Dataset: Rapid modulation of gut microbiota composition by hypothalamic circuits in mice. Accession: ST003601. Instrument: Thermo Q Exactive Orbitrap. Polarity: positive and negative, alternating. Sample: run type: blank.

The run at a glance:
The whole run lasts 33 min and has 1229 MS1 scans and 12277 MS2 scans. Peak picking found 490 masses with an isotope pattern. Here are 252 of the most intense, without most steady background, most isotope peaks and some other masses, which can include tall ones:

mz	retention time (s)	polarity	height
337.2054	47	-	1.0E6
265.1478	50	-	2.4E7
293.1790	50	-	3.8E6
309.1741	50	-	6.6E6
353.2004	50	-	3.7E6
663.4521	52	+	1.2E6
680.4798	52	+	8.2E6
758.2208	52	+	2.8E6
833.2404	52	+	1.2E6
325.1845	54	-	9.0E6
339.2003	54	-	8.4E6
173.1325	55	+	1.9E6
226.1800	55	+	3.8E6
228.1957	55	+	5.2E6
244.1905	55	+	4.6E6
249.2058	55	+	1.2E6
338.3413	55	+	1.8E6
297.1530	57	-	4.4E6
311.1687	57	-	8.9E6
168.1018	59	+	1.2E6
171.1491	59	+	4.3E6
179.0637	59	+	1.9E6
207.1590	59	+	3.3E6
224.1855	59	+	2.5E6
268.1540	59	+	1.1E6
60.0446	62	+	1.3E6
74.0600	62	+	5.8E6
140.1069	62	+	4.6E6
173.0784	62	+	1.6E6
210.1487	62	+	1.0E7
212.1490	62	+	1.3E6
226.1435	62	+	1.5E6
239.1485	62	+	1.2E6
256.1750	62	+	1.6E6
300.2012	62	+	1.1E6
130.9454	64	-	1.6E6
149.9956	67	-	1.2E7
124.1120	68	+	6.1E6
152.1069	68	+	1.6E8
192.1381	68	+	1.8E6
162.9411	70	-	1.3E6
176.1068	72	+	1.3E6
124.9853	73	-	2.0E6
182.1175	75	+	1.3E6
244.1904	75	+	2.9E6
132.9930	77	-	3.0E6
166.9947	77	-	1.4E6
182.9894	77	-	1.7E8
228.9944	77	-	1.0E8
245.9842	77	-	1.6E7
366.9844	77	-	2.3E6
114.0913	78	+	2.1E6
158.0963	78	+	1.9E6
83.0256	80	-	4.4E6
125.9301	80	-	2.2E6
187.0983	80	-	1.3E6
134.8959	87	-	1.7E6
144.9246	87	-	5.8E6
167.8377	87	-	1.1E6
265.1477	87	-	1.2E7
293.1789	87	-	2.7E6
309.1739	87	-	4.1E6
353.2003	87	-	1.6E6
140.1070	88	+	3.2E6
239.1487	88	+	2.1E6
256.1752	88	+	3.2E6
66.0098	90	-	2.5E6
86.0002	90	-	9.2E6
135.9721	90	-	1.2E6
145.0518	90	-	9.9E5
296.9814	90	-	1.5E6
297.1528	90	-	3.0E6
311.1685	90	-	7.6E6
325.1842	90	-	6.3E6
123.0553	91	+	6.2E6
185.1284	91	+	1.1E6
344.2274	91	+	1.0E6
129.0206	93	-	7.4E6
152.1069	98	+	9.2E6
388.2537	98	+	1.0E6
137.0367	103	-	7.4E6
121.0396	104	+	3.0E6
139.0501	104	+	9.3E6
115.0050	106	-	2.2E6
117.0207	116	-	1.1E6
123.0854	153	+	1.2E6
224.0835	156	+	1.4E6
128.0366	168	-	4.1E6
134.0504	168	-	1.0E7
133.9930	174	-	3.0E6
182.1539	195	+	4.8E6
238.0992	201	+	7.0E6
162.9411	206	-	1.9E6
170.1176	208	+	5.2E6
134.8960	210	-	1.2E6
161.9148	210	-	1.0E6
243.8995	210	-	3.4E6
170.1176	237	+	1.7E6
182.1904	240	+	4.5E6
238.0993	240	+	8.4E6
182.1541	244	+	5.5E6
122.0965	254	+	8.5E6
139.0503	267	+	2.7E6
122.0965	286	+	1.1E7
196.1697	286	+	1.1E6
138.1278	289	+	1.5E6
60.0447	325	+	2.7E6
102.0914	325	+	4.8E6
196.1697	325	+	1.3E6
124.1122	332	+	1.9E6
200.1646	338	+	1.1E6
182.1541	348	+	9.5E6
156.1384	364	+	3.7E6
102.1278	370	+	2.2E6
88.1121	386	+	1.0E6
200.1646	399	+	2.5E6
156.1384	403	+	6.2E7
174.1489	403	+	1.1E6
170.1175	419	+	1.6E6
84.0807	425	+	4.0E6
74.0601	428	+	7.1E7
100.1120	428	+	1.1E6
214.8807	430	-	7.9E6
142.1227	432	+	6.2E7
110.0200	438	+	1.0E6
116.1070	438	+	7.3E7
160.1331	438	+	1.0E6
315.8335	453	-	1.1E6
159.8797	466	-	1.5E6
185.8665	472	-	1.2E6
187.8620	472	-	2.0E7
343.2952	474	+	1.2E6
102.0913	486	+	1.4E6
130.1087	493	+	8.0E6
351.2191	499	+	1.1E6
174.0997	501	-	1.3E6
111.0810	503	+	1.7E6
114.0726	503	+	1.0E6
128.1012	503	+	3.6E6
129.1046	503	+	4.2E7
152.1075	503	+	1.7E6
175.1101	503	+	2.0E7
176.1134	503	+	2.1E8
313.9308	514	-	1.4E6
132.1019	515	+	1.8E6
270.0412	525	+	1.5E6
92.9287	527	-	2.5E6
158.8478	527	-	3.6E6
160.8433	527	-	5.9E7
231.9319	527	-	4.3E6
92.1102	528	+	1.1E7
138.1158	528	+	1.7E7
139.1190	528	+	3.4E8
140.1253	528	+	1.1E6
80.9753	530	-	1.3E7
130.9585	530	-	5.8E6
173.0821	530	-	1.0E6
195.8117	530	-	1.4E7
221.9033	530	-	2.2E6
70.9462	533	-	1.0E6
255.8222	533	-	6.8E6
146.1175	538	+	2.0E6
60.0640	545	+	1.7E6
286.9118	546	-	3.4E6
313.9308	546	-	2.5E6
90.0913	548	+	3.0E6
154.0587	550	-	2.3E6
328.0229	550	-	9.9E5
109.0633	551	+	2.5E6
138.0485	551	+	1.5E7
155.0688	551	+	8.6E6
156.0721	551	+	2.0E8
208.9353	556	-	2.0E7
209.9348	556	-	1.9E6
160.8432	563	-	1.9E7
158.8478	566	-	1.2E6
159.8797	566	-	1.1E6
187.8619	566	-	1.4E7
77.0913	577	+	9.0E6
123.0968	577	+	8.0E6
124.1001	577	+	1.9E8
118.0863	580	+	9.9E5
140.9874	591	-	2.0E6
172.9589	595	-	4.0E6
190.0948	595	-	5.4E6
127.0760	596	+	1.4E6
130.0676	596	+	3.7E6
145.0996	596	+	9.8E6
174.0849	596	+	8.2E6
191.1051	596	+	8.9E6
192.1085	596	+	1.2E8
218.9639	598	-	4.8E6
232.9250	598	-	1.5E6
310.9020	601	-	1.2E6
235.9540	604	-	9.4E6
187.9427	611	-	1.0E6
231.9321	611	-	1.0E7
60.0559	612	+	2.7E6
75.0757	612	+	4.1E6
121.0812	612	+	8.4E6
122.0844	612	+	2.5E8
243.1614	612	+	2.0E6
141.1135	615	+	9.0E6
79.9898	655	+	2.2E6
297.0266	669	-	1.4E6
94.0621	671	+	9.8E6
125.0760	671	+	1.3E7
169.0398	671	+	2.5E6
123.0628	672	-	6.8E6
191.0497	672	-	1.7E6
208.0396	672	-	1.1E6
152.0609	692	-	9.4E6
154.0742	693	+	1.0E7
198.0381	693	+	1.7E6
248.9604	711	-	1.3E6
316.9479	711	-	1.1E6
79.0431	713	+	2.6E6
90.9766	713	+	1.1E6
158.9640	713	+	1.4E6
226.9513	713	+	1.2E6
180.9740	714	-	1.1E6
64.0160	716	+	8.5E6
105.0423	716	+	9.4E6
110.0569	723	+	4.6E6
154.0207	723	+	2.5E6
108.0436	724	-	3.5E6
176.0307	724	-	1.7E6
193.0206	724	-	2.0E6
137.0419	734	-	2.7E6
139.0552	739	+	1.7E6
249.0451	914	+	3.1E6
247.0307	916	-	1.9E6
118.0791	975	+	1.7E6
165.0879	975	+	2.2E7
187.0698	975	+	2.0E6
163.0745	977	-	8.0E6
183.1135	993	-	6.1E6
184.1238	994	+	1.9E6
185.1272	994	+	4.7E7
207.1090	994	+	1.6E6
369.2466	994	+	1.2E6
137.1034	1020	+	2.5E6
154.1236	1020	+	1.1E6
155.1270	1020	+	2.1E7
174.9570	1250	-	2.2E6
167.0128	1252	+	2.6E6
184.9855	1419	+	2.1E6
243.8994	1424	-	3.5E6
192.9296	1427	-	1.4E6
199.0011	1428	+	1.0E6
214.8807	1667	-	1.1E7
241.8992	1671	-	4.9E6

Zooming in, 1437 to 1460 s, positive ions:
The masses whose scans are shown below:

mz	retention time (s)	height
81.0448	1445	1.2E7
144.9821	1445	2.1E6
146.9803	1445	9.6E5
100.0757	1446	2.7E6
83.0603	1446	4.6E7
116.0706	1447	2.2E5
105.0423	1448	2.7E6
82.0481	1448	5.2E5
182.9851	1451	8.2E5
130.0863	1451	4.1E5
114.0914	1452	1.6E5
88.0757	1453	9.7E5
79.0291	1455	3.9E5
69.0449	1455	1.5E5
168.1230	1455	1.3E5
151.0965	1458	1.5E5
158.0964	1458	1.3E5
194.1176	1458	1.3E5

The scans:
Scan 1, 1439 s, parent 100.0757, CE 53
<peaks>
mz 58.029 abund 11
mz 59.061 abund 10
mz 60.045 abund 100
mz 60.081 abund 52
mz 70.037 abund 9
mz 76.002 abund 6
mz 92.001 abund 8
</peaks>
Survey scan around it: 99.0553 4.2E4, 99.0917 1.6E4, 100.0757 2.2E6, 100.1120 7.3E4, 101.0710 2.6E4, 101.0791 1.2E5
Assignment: Ion formula C5H10NO+; adduct and structure open.
Annotated peaks: 58.029: C2H4NO+; 60.045: C2H6NO+

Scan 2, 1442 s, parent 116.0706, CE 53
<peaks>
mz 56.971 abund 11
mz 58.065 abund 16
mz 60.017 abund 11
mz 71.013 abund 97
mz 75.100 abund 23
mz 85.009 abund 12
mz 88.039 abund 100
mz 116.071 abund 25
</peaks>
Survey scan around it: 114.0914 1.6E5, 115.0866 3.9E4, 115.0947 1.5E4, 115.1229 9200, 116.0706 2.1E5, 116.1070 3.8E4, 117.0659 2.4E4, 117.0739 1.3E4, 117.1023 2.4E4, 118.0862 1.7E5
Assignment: C5H10NO2+; most likely C5H9NO2 as [M+H]+. No structure assigned.
Ranked candidates for C5H9NO2 [M+H]+: 3-ethoxyprop-2-enamide, CCOC=CC(N)=O, p=11%; none of these, p=89%
Annotated peaks: 58.065: C3H8N+; 71.013: C3H3O2+; 88.039: C3H6NO2+; 116.071: C5H10NO2+ precursor

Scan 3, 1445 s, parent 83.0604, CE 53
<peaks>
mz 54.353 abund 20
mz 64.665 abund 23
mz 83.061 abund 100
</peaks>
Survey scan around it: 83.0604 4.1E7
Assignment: Ion formula C4H7N2+; adduct and structure open. This scan alone may not settle the call.

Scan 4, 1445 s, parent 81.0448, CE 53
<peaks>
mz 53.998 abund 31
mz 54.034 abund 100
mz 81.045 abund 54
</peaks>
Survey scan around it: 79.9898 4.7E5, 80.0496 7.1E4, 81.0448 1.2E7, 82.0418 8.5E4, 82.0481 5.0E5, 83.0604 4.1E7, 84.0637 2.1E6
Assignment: Ion formula C4H5N2+; adduct and structure open.
Ranked candidates for C4H4N2 [M+H]+: Pyrimidine, c1cncnc1, p=8%; Pyrazine, c1cnccn1, p=8%; none of these, p=84%
Annotated peaks: 54.034: C3H4N+; 81.045: C4H5N2+ precursor

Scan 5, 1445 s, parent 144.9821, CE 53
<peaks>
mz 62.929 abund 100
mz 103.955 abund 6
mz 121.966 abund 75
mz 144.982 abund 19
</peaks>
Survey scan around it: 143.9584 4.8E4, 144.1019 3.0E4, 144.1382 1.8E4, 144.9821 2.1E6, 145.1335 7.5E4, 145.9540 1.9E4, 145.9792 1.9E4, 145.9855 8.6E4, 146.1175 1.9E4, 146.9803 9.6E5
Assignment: Likely inorganic or metal-containing ion.

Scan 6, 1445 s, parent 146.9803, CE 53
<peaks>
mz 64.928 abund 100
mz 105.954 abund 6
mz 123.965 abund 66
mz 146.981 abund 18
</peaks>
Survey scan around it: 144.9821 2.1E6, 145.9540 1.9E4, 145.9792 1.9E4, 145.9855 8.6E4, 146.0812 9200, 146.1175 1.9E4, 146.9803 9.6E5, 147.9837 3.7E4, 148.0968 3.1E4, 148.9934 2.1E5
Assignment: Likely inorganic or metal-containing ion.

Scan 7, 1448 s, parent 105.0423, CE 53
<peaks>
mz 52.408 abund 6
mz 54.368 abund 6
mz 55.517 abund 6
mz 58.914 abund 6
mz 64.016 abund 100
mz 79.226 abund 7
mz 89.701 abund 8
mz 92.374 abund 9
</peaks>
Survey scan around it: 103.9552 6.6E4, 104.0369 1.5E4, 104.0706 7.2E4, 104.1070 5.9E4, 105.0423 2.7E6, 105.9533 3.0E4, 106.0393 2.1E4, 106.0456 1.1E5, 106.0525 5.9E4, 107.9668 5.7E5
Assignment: Ion formula C4H6N2Na+; adduct and structure open. Another ion of the same compound would help confirm this.
Annotated peaks: 64.016: C2H3NNa+

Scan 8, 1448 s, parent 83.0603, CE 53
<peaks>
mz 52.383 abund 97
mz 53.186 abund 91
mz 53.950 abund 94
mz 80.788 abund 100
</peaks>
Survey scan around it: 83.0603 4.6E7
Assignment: Ion formula C4H7N2+; adduct and structure open. This scan alone may not settle the call. Some main peaks are unassigned, so the spectrum may be mixed.

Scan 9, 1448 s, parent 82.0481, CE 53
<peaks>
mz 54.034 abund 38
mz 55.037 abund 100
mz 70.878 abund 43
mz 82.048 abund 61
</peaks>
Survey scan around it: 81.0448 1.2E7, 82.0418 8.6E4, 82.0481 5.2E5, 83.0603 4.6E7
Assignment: Ion formula C4H5N2+; adduct and structure open. What was isolated is the M+1 isotope of that ion.

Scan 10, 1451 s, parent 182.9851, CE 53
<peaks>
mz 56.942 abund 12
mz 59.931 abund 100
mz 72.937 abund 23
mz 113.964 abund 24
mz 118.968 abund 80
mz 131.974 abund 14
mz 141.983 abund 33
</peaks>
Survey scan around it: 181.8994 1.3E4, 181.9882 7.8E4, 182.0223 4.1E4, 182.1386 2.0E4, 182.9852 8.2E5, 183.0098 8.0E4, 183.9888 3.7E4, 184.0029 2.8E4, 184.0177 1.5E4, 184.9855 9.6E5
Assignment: Likely inorganic or metal-containing ion.

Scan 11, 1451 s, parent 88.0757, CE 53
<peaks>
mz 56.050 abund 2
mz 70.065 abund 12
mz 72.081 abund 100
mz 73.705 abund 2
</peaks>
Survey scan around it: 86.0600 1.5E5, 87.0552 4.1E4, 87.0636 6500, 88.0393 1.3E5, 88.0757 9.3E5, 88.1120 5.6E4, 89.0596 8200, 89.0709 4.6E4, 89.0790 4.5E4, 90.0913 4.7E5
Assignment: C4H10NO+; most likely C4H9NO as [M+H]+. No structure assigned.

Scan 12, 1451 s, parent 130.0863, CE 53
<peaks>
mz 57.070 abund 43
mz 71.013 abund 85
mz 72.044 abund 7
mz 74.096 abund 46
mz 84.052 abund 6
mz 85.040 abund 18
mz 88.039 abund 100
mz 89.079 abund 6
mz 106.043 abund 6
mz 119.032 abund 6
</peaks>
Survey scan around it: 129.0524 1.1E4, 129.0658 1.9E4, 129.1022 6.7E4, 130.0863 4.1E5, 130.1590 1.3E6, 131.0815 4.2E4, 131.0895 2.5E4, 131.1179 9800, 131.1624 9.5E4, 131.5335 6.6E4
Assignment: C6H12NO2+; most likely C6H11NO2 as [M+H]+. No structure assigned.
Ranked candidates for C6H11NO2 [M+H]+: CC(C)NC(=O)C=CO (in silico), p=9%; 3-propoxyprop-2-enamide, CCCOC=CC(N)=O, p=3%; 3-hydroxy-N-propylprop-2-enamide, CCCNC(=O)C=CO, p=3%; none of these, p=85%
Annotated peaks: 57.070: C4H9+; 71.013: C3H3O2+; 72.044: C3H6NO+; 74.096: C4H12N+; 88.039: C3H6NO2+

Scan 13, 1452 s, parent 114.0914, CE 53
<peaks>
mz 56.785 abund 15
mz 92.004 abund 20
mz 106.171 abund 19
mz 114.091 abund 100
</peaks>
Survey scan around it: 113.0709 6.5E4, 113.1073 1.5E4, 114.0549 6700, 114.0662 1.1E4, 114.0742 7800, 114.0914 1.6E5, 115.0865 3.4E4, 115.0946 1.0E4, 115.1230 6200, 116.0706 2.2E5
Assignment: Ion formula C6H12NO+; adduct and structure open. This scan alone may not settle the call.

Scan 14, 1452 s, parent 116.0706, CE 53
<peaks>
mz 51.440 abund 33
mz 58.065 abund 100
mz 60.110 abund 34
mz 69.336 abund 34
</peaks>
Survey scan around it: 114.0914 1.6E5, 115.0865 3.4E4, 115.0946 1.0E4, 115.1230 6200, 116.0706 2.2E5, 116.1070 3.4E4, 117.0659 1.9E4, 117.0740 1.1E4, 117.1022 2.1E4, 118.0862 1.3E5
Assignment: Ion formula C5H10NO2+; adduct and structure open. This scan alone may not settle the call. Some main peaks are unassigned, so the spectrum may be mixed.

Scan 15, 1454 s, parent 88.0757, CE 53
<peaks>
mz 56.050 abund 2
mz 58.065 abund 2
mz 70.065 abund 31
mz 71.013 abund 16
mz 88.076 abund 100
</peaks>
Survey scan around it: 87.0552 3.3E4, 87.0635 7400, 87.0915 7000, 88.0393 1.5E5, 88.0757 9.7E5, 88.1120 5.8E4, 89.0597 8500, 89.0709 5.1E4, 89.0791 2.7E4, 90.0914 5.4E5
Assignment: C4H10NO+; most likely C4H9NO as [M+H]+. No structure assigned.
Ranked candidates for C4H9NO [M+H]+: 2-(1-Aziridinyl)ethanol, OCCN1CC1, p=15%; pyrrolidin-3-ol, OC1CCNC1, p=6%; Morpholine, C1COCCN1, p=6%; 3-aminobutan-2-one, CC(=O)C(C)N, p=4%; none of these, p=69%
Annotated peaks: 56.050: C3H6N+; 58.065: C3H8N+; 70.065: C4H8N+; 88.076: C4H10NO+ precursor

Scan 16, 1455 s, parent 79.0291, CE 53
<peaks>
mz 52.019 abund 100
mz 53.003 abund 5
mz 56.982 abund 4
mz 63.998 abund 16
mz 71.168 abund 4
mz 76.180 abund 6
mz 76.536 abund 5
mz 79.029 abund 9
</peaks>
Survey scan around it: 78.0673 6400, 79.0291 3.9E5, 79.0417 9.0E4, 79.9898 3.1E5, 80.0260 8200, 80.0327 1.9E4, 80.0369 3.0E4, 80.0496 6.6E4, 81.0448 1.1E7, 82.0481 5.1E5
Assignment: C4H3N2+; most likely C4H2N2 as [M+H]+. No structure assigned.
Ranked candidates for C4H2N2 [M+H]+: fumaronitrile, N#CC=CC#N, p=37%; none of these, p=63%
Annotated peaks: 52.019: C3H2N+; 79.029: C4H3N2+ precursor

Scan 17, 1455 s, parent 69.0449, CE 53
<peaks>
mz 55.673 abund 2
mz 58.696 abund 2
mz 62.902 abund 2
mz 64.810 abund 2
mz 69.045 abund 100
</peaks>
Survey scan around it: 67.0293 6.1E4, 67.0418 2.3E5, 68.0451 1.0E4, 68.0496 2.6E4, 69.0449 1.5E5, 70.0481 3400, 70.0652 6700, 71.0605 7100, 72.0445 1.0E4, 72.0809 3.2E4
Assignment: Ion formula C3H5N2+; adduct and structure open. May be an in-source fragment.

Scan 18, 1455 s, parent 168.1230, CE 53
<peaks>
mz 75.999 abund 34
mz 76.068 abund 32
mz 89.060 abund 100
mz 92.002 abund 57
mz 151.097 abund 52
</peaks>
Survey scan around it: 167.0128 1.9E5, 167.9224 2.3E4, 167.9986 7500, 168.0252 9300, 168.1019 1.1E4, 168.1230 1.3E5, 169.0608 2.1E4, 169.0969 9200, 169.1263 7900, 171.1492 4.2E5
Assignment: Ion formula C6H18NO4+; adduct and structure open.
Annotated peaks: 89.060: C4H9O2+; 151.097: C6H15O4+

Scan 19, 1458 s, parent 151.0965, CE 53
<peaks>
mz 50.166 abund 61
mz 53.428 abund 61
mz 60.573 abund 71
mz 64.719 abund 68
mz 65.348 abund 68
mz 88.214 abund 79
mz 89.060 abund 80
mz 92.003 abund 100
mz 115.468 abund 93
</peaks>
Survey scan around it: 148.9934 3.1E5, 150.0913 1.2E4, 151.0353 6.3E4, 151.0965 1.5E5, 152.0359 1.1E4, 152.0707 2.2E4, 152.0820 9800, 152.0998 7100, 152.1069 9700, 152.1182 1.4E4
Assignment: Ion formula C6H15O4+; adduct and structure open. This scan alone may not settle the call. Some main peaks are unassigned, so the spectrum may be mixed.

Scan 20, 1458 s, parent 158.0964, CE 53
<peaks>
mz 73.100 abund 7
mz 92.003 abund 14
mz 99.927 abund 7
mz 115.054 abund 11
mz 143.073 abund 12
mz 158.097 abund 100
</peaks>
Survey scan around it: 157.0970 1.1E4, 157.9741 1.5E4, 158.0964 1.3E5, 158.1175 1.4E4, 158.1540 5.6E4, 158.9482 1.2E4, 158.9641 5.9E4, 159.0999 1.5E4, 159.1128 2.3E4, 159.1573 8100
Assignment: Tentative composition C11H12N+.

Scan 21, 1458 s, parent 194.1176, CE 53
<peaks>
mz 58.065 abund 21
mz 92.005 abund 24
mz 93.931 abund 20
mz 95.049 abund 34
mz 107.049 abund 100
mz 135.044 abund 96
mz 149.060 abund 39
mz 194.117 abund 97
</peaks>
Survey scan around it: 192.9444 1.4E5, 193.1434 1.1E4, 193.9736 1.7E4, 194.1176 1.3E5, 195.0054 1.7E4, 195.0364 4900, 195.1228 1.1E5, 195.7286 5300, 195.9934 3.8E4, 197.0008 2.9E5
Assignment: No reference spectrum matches. No formula scored well. Mass differences fit C2H7N to 149.060, C3H9N to 135.044.

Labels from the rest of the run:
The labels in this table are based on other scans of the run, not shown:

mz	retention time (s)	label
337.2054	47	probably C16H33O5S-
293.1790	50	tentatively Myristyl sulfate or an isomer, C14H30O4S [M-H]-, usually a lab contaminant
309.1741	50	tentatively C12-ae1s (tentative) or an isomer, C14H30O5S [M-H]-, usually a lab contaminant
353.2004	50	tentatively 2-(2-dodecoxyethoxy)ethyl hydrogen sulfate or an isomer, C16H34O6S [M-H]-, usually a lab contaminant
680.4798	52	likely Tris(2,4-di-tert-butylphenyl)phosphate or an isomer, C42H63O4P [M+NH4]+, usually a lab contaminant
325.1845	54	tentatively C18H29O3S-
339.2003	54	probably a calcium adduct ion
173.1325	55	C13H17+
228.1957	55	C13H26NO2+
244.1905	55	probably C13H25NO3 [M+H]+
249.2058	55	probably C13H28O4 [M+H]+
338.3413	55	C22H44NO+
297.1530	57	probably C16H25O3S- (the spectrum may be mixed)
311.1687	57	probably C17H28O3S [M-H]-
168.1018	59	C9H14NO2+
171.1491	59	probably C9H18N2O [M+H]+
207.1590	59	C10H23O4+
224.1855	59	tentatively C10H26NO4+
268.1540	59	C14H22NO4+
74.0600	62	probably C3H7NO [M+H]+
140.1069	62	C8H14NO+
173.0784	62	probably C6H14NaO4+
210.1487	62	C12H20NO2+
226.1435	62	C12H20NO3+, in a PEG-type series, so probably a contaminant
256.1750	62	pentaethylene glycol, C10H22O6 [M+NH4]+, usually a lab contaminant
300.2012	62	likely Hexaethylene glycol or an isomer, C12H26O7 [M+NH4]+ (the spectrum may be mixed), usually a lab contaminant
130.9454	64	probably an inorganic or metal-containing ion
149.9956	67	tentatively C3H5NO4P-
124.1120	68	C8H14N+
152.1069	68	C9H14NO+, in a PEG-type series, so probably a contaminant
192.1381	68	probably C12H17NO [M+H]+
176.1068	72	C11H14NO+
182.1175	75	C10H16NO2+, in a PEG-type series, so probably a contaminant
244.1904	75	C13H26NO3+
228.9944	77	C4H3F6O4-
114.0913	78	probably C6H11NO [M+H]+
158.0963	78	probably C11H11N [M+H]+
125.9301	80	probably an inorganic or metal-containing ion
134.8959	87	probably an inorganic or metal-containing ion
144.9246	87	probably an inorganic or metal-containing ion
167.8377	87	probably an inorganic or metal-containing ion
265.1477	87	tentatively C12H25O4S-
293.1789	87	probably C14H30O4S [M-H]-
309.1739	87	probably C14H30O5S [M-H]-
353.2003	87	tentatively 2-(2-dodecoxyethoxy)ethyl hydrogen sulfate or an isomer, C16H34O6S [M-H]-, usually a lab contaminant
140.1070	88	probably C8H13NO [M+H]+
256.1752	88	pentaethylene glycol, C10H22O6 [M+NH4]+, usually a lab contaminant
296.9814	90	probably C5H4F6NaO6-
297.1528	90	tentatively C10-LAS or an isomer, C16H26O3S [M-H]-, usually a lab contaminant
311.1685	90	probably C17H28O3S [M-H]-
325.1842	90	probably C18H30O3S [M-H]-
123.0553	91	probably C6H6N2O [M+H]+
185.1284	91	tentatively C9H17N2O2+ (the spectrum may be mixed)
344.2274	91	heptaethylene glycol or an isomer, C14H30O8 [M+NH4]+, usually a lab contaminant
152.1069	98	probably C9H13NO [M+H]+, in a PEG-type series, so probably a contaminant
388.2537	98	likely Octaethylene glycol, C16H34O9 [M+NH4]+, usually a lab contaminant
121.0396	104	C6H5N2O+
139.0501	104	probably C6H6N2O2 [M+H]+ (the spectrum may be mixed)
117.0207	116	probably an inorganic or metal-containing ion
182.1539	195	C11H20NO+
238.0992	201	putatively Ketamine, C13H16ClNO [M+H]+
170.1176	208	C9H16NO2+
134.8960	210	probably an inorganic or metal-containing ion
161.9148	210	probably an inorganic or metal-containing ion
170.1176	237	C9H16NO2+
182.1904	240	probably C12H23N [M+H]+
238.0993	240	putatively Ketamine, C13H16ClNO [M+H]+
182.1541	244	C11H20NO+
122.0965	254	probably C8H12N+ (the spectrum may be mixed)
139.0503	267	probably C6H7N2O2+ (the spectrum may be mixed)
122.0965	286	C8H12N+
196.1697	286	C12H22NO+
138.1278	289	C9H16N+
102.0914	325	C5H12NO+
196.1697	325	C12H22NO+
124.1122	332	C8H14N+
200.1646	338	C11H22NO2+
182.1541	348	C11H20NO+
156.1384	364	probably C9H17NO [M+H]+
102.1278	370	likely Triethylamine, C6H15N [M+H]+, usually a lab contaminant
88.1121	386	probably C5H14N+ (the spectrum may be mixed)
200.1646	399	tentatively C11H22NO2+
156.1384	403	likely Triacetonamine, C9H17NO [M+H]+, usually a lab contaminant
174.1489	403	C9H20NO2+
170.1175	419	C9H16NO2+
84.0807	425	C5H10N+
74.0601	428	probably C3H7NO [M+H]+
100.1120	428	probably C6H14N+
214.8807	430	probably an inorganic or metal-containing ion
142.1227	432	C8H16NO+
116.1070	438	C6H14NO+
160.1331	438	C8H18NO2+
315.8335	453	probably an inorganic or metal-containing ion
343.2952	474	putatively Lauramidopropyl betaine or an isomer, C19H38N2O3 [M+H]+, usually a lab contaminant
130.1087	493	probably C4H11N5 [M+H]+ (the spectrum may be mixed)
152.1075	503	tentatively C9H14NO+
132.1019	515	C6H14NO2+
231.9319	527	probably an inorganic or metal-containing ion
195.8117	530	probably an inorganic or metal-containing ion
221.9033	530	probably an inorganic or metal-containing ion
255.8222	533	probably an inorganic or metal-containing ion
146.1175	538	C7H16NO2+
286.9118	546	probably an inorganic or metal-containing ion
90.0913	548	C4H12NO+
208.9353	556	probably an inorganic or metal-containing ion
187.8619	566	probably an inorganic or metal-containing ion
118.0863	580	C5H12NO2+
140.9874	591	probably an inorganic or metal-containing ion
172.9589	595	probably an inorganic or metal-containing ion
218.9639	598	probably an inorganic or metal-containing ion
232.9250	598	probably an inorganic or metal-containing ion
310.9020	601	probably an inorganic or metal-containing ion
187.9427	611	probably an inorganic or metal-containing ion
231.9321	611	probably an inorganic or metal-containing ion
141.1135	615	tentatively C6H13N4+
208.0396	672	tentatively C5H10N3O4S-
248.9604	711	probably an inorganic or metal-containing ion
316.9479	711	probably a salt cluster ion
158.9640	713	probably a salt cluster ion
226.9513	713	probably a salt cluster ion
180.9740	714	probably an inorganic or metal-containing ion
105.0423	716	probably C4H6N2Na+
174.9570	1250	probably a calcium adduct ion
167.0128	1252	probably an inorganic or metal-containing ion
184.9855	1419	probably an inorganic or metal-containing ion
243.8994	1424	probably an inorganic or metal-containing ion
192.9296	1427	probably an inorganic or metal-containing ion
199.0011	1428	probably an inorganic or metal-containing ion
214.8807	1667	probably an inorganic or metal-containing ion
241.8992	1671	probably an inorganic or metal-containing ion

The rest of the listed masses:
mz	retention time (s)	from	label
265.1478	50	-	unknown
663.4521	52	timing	probably [M+H]+ of the molecule that gives 680.4798 (likely Tris(2,4-di-tert-butylphenyl)phosphate or an isomer), usually a lab contaminant
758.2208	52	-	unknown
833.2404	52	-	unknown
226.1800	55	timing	probably [M+H-H2O]+ of the molecule that gives 244.1905 (C13H25NO3)
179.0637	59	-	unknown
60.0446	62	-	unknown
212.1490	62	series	probably an ethoxylated polymer, one of a series 44.026 Da apart in neutral mass
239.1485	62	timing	probably [M+H]+ of the molecule that gives 256.1750 (pentaethylene glycol), usually a lab contaminant
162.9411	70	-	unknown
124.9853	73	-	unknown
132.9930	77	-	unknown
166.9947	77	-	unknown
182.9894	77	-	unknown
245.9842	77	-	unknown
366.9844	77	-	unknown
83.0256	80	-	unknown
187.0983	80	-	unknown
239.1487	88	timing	probably [M+H]+ of the molecule that gives 256.1752 (pentaethylene glycol), usually a lab contaminant
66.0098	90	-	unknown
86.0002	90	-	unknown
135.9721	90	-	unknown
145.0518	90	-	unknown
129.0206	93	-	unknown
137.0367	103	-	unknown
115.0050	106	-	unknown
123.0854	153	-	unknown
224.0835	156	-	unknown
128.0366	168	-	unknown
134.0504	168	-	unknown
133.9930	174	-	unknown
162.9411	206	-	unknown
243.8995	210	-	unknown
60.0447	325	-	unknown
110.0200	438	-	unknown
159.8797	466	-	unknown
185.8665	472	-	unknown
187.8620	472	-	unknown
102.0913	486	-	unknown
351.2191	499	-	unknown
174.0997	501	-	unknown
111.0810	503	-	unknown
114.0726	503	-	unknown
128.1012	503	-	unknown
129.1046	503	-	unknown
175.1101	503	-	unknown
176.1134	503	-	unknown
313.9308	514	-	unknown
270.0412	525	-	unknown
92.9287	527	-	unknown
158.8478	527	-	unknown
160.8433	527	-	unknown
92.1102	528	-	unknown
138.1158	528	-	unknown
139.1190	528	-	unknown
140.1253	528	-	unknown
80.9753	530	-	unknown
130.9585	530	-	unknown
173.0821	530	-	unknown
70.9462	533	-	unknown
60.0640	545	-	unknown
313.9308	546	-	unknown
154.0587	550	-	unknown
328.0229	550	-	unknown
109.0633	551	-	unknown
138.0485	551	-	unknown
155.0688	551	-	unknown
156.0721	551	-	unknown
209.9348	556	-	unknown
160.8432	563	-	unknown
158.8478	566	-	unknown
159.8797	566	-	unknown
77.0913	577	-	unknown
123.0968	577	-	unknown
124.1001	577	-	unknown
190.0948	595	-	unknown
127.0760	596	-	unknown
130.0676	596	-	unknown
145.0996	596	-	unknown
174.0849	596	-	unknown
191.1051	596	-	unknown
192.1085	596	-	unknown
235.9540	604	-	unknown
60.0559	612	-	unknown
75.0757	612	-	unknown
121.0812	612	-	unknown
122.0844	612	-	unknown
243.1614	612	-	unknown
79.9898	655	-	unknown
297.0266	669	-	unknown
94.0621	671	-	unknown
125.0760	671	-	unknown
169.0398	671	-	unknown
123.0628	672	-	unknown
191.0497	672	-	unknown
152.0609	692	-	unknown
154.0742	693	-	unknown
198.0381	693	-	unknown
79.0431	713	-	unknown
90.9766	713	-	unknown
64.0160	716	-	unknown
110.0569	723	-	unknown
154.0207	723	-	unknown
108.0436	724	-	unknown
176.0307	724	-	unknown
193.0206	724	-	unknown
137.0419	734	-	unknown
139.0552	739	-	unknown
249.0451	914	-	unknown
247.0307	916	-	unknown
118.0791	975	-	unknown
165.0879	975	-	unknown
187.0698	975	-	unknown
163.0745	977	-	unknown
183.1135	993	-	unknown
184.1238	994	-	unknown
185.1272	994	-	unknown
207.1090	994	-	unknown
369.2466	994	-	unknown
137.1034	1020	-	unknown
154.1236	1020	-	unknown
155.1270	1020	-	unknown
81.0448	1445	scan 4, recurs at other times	C4H5N2+ (perhaps background, or a peak's tail)
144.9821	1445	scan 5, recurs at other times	probably an inorganic or metal-containing ion (perhaps background, or a peak's tail)
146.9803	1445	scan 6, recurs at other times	probably an inorganic or metal-containing ion (perhaps background, or a peak's tail)
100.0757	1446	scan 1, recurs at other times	C5H10NO+ (perhaps background, or a peak's tail)
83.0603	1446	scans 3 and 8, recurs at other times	probably C4H7N2+ (perhaps background, or a peak's tail)
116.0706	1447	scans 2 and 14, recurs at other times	probably C5H9NO2 [M+H]+ (perhaps background, or a peak's tail)
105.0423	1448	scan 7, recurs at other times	probably C4H6N2Na+ (perhaps background, or a peak's tail)
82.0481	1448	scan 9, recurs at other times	perhaps an isotope peak of C4H5N2+ (perhaps background, or a peak's tail)
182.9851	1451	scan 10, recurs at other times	probably an inorganic or metal-containing ion (perhaps background, or a peak's tail)
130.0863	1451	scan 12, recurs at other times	probably C6H11NO2 [M+H]+ (perhaps background, or a peak's tail)
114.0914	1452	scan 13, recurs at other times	probably C6H12NO+ (perhaps background, or a peak's tail)
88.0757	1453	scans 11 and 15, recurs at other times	probably C4H9NO [M+H]+ (perhaps background, or a peak's tail)
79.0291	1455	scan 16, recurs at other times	probably C4H2N2 [M+H]+ (perhaps background, or a peak's tail)
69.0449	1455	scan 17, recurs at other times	probably C3H5N2+ (perhaps background, or a peak's tail)
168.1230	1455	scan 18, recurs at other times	C6H18NO4+ (perhaps background, or a peak's tail)
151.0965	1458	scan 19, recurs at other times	probably C6H15O4+ (the spectrum may be mixed) (perhaps background, or a peak's tail)
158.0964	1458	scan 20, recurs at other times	tentatively C11H12N+ (perhaps background, or a peak's tail)
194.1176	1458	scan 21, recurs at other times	unknown (perhaps background, or a peak's tail)

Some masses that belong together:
- At 52 s, 2 masses probably come from one molecule, likely Tris(2,4-di-tert-butylphenyl)phosphate or an isomer (C42H63O4P), usually a lab contaminant: 680.4798 [M+NH4]+ and 663.4521 [M+H]+.
- At 55 s, 2 masses probably come from one molecule, C13H25NO3: 244.1905 [M+H]+ and 226.1800 [M+H-H2O]+.
- At 62 s, 2 masses probably come from one molecule, pentaethylene glycol (C10H22O6), usually a lab contaminant: 256.1750 [M+NH4]+ and 239.1485 [M+H]+.
- At 88 s, 2 masses probably come from one molecule, pentaethylene glycol (C10H22O6), usually a lab contaminant: 256.1752 [M+NH4]+ and 239.1487 [M+H]+.